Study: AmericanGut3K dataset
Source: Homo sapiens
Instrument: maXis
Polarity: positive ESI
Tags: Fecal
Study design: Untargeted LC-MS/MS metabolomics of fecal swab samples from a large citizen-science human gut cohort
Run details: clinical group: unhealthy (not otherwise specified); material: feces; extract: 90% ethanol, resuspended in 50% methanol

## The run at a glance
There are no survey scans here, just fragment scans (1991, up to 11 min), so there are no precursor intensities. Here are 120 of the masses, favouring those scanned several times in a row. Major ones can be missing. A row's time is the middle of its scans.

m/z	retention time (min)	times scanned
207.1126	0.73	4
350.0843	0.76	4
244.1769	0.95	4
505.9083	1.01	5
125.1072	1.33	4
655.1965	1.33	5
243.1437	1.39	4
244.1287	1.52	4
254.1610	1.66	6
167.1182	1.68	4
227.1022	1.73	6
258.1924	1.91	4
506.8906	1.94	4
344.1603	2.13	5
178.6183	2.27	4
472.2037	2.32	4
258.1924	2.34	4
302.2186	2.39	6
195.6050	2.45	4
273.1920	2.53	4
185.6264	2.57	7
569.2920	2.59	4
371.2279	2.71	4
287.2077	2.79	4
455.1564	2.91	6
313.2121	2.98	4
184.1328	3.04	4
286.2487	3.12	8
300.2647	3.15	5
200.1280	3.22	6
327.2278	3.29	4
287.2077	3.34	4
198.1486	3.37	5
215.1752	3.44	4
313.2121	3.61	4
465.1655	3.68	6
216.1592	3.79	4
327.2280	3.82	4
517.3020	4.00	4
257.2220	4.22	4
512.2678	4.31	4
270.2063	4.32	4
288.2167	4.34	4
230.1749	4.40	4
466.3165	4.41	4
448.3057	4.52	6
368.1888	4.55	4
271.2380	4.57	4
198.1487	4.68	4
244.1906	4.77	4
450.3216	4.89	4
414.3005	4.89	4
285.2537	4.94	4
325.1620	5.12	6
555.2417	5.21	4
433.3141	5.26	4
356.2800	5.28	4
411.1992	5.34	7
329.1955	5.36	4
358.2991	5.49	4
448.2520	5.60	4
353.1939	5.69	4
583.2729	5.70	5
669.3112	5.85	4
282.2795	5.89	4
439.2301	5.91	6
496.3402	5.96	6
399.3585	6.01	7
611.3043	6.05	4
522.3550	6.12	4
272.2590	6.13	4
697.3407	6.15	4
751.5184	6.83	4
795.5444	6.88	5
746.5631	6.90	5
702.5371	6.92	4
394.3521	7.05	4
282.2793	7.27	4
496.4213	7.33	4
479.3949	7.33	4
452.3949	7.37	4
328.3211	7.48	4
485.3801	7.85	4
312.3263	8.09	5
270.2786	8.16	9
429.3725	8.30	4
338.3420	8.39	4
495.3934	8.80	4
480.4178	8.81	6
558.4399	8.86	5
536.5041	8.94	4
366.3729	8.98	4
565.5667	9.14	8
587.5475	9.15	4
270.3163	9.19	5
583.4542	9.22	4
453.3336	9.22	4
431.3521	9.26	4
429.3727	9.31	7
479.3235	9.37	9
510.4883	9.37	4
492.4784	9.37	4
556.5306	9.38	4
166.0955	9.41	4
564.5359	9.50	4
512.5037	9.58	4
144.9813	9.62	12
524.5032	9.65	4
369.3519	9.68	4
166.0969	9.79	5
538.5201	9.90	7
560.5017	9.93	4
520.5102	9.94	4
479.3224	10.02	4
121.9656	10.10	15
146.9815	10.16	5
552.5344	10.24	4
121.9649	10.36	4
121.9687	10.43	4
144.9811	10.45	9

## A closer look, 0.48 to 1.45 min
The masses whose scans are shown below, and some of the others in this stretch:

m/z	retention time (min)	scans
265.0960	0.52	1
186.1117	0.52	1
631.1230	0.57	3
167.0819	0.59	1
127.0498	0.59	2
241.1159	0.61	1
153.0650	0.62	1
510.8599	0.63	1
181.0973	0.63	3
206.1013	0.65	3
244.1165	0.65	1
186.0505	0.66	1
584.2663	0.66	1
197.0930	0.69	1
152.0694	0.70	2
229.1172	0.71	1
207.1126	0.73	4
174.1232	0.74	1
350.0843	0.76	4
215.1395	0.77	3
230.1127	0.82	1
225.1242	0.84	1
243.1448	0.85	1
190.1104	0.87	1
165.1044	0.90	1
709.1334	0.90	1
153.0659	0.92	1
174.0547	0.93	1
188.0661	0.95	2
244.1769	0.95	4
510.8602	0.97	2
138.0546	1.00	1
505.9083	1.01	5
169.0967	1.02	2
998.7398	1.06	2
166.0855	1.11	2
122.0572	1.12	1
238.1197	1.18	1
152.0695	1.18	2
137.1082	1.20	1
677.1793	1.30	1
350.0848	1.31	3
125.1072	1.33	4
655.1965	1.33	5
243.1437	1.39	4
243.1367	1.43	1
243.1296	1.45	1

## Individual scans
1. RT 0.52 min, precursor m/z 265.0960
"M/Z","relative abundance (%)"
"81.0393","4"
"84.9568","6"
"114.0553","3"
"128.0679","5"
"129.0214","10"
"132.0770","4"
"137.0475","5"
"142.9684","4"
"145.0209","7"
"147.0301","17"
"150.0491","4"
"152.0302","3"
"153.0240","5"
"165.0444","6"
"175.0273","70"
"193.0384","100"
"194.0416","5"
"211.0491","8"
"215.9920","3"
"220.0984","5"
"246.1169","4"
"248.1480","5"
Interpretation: Ranked ion formulas (unconfirmed): C8H17N4O4S+, score 0.22.

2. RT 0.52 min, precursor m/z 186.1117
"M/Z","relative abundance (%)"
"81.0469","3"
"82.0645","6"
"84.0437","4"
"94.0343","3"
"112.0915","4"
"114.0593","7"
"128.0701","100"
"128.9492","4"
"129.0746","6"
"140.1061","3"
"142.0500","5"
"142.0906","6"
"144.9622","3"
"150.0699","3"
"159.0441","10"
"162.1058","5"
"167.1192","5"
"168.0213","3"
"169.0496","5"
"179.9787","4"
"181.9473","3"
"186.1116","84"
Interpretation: Ion formula probably C9H16NO3+. This spectrum alone may not be enough to confirm it.
Peak assignments: 186.1116 = precursor | 142.0500 = C6H8NO3+ (C3H8 lost) | 128.0701 = C6H10NO2+ (C3H6O lost) | 84.0437 = C4H6NO+ | 82.0645 = C5H8N+

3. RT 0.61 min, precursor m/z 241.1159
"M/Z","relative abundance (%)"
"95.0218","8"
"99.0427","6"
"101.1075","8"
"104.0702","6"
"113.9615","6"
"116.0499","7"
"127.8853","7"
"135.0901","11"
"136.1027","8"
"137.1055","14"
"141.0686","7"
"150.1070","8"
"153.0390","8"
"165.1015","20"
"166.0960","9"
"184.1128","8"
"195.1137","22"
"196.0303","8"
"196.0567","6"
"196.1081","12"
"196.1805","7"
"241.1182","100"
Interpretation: Mass differences fit C2H7N to 196.0567. By mass alone: 166.0960 C8H12N3O+, 104.0702 C4H10NO2+, 101.1075 C5H13N2+.

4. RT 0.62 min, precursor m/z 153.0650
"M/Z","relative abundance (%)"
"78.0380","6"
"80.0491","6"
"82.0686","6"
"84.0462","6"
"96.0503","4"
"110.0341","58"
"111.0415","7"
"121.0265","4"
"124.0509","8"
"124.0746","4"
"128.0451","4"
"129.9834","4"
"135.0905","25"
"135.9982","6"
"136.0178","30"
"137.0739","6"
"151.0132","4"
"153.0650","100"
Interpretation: Ion formula probably C7H9N2O2+. This scan alone may not settle the call.

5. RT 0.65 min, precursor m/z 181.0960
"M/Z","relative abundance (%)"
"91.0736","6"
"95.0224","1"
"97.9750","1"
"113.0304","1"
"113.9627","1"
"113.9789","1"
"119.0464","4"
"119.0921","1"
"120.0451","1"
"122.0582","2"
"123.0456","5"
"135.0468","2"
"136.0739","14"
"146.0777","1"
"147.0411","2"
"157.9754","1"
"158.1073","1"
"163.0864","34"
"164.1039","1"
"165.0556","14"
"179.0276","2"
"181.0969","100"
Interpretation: Ion formula C9H13N2O2+; adduct and structure open. This scan alone may not settle the call.

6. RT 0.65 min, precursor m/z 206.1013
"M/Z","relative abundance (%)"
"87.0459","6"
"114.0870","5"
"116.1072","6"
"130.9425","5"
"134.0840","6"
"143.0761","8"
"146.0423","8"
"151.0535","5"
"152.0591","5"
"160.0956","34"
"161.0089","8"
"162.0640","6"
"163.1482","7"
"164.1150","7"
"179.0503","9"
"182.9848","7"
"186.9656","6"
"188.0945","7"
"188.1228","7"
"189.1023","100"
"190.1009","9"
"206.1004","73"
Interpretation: Ion formula C8H16NO5+; adduct and structure open. This scan alone may not settle the call.

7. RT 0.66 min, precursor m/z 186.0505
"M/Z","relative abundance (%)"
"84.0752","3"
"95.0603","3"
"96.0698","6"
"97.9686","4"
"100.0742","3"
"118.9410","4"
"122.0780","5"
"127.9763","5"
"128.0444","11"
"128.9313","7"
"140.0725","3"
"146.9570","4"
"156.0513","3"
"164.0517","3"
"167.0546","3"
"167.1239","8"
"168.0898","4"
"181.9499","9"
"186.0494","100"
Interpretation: Ion formula probably C6H8N3O4+. This spectrum alone may not be enough to confirm it.

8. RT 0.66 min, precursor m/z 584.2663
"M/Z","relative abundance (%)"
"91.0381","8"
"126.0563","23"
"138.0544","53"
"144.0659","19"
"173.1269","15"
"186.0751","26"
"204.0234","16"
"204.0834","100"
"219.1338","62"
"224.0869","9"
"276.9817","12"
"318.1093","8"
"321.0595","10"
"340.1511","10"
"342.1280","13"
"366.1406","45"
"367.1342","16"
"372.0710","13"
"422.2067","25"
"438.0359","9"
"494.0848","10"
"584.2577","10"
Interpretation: Ion formula probably C23H42N3O14+.
Peak assignments: 584.2577 = precursor | 367.1342 = C13H23N2O10+ | 342.1280 = C16H22O8+• | 321.0595 = C15H13O8+ | 276.9817 = C8H5O11+ | 224.0869 = C6H14N3O6+ | 219.1338 = C9H19N2O4+ | 204.0234 = C5H6N3O6+ | 186.0751 = C8H12NO4+ | 173.1269 = C8H17N2O2+ | 144.0659 = C6H10NO3+ | 138.0544 = C7H8NO2+ | 91.0381 = C3H7O3+

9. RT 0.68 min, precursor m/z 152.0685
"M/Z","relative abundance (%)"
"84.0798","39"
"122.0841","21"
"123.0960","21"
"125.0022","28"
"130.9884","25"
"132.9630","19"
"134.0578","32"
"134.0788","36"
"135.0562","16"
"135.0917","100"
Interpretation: Ion formula probably C6H11NNaO2+. This ion alone may not settle the call.

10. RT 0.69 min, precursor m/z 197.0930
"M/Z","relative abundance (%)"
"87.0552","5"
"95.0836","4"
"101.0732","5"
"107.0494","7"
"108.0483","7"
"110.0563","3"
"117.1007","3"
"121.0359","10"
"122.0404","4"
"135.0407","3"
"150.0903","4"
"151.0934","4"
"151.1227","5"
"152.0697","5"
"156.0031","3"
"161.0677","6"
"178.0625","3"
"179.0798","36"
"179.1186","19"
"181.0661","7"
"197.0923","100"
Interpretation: By mass alone: 107.0494 C7H7O+, 87.0552 C3H7N2O+.

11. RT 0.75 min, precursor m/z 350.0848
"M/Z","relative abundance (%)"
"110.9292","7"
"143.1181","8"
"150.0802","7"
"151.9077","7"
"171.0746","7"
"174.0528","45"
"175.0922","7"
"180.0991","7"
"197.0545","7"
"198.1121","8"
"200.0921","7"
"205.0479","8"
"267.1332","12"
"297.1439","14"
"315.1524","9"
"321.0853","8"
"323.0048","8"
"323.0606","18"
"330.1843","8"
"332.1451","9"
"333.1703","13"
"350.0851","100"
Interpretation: Mass differences fit C6H8O6 to 174.0528. By mass alone: 143.1181 C7H15N2O+.

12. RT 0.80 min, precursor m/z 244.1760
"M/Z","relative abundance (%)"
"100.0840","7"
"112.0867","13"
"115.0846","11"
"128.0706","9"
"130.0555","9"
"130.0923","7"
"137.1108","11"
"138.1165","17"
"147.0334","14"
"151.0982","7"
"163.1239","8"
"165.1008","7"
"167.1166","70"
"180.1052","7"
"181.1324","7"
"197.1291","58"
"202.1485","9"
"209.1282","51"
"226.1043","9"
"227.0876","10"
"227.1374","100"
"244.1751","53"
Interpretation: Unknown.

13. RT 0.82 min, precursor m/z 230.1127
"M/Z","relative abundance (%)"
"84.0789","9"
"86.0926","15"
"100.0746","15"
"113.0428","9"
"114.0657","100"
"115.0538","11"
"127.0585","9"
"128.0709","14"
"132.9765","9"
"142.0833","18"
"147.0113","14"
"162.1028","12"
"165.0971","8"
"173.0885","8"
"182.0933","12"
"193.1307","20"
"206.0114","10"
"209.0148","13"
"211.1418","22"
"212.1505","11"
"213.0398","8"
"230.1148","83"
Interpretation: By mass alone: 128.0709 C6H10NO2+, 114.0657 C4H8N3O+.

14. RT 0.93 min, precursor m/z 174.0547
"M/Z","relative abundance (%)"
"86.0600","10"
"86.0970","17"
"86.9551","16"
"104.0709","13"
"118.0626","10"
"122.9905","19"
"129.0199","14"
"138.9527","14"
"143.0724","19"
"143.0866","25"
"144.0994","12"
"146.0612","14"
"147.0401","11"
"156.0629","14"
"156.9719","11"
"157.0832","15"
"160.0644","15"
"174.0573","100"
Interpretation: Ion formula probably C10H8NO2+. This spectrum alone may not be enough to confirm it.

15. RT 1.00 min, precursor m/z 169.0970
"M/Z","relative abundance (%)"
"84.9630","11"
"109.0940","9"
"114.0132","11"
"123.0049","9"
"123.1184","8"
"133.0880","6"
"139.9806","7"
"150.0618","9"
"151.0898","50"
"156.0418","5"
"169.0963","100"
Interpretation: C8H13N2O2+; most likely C8H12N2O2 as [M+H]+. No structure assigned.

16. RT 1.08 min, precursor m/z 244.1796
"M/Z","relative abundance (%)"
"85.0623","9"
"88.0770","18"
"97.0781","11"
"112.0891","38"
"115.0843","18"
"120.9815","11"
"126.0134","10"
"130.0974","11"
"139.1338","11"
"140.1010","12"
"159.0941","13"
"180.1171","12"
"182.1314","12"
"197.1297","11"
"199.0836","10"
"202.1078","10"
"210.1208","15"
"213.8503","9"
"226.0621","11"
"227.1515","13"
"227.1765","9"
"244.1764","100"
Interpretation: Mass differences fit NH3 to 227.1515.

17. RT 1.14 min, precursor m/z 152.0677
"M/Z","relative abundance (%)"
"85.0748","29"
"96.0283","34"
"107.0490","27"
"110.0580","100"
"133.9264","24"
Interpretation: Mass differences fit C2H2O to 110.0580.

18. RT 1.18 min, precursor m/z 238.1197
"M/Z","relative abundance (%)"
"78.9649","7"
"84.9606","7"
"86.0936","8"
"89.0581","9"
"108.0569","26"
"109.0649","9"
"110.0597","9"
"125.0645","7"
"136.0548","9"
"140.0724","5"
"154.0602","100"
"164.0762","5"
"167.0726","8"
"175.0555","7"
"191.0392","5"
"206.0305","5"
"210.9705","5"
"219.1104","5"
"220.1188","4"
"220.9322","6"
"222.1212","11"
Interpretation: By mass alone: 109.0649 C7H9O+.

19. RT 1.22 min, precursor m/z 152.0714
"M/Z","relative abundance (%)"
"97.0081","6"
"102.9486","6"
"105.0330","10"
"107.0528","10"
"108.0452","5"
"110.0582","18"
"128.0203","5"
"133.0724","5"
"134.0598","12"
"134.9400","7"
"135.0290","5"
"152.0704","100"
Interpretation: Ion formula probably C8H10NO2+. This scan alone may not settle the call.

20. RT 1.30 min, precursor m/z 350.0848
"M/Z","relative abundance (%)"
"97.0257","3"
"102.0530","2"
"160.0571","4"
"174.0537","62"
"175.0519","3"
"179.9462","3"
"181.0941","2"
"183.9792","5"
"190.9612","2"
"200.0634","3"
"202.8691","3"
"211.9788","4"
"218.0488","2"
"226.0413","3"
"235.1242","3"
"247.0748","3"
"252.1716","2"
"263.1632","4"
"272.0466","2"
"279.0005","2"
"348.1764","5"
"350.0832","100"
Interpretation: [M+Na]+ of C14H17NO8; a weak lead is Acetaminophen glucuronide, CC(=O)Nc1ccc(OC2OC(C(=O)O)C(O)C(O)C2O)cc1 or something close to it. Likely class: Organooxygen compounds.
Peak assignments: 350.0832 = precursor | 211.9788 = C5H3NNaO7+ | 174.0537 = C10H8NO2+ | 160.0571 = C4H11NNaO4+ | 97.0257 = C3H6NaO2+

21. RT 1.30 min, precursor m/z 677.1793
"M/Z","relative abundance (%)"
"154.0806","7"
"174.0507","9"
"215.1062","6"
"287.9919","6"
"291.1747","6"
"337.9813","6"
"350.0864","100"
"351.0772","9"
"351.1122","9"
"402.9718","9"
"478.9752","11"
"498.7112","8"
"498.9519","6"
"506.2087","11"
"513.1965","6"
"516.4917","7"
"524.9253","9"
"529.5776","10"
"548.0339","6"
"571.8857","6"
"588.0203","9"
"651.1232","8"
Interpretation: Comes out with scan 20, and together they fit one molecule, C14H17NO8, as [M+Na]+ there and [2M+Na]+ here. [2M+Na]+ of C14H17NO8; a weak lead is Acetaminophen glucuronide, CC(=O)Nc1ccc(OC2OC(C(=O)O)C(O)C(O)C2O)cc1 or something close to it. This ion alone may not settle the call.
Peak assignments: 513.1965 = C24H33O12+ | 350.0864 = C16H16NO8+ | 291.1747 = C21H23O+ | 215.1062 = C14H15O2+

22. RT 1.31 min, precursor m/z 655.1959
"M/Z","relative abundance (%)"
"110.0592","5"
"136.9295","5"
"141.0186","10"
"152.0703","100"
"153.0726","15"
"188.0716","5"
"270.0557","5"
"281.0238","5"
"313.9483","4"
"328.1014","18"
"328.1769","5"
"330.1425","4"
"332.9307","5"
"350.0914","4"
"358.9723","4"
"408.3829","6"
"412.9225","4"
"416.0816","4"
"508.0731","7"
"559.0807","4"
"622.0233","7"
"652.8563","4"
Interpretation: Ion formula C28H35N2O16+; adduct and structure open. Likely class: Organooxygen compounds.
Peak assignments: 508.0731 = C21H18NO14+ | 350.0914 = C9H20NO13+ | 328.1014 = C14H18NO8+ | 152.0703 = C8H10NO2+ | 141.0186 = C6H5O4+ | 110.0592 = C6H8NO+

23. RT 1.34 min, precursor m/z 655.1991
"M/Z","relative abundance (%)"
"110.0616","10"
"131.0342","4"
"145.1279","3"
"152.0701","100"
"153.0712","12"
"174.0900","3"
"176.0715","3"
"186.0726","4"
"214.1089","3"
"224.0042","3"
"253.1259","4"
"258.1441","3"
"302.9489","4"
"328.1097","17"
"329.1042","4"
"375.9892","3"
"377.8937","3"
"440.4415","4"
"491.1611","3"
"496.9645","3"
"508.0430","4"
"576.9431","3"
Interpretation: Ion formula C28H35N2O16+; adduct and structure open. This scan alone may not settle the call.
Peak assignments: 328.1097 = C25H14N+ | 152.0701 = C8H10NO2+

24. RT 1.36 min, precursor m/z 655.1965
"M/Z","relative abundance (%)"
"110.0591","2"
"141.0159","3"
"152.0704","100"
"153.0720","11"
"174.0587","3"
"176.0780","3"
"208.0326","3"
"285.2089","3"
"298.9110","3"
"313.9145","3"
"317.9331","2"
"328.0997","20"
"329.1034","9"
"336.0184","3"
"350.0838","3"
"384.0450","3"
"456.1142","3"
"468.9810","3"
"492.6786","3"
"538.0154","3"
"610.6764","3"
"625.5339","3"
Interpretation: Ion formula C28H35N2O16+; adduct and structure open. Likely class: Organooxygen compounds.
Peak assignments: 152.0704 = C8H10NO2+

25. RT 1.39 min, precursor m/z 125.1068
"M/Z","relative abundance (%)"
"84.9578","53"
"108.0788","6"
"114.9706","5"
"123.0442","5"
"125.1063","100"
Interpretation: Ion formula probably C7H13N2+. This scan alone may not settle the call.

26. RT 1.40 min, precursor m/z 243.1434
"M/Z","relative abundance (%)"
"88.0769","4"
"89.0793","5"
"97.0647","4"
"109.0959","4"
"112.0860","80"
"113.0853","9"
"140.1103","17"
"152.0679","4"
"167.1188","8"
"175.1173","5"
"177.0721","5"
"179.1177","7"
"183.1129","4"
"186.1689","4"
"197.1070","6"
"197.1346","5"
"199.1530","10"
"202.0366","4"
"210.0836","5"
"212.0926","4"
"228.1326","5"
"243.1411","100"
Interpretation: Mass differences fit CO2 to 199.1530. By mass alone: 112.0860 C5H10N3+.

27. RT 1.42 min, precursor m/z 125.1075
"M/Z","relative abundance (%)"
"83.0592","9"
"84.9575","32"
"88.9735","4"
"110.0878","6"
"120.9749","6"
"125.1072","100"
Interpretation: Ion formula probably C7H13N2+.

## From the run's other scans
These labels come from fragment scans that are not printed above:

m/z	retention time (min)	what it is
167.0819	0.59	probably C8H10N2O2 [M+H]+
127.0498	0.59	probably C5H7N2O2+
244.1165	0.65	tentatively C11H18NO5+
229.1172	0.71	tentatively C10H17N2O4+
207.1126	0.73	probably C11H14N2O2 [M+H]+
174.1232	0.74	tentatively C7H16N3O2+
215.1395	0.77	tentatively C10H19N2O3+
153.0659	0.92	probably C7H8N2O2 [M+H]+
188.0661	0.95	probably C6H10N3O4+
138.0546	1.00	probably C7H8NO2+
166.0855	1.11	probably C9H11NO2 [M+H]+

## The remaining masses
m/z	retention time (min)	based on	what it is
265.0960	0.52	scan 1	unlabelled
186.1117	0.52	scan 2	tentatively C9H16NO3+
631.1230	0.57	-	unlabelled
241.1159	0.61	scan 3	unlabelled
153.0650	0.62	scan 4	tentatively C7H9N2O2+
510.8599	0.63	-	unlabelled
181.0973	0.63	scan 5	probably C9H13N2O2+
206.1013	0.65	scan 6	probably C8H16NO5+
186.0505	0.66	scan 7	tentatively C6H8N3O4+
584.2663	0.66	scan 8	tentatively C23H42N3O14+
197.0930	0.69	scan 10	unlabelled
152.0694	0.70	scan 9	tentatively C6H11NNaO2+
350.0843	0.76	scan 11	unlabelled
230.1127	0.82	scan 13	unlabelled
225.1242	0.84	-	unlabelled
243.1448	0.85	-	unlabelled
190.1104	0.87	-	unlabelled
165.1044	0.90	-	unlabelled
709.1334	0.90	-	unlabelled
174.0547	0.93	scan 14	tentatively C10H8NO2+
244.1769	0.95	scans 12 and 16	unlabelled
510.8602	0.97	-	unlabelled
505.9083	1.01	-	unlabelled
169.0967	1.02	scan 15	probably C8H12N2O2 [M+H]+
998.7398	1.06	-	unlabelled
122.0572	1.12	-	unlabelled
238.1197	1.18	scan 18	unlabelled
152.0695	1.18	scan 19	tentatively C8H10NO2+
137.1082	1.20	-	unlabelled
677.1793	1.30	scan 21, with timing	probably [2M+Na]+ of the molecule that gives 350.0848 (tentatively Acetaminophen glucuronide or an isomer)
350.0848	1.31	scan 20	tentatively Acetaminophen glucuronide or an isomer, C14H17NO8 [M+Na]+
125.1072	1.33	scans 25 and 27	tentatively C7H13N2+
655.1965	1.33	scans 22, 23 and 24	C28H35N2O16+
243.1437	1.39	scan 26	unlabelled
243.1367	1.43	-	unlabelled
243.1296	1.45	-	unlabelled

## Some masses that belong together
- At 1.31 min, 2 masses probably come from one molecule, tentatively Acetaminophen glucuronide or an isomer (C14H17NO8): 350.0848 [M+Na]+ and 677.1793 [2M+Na]+.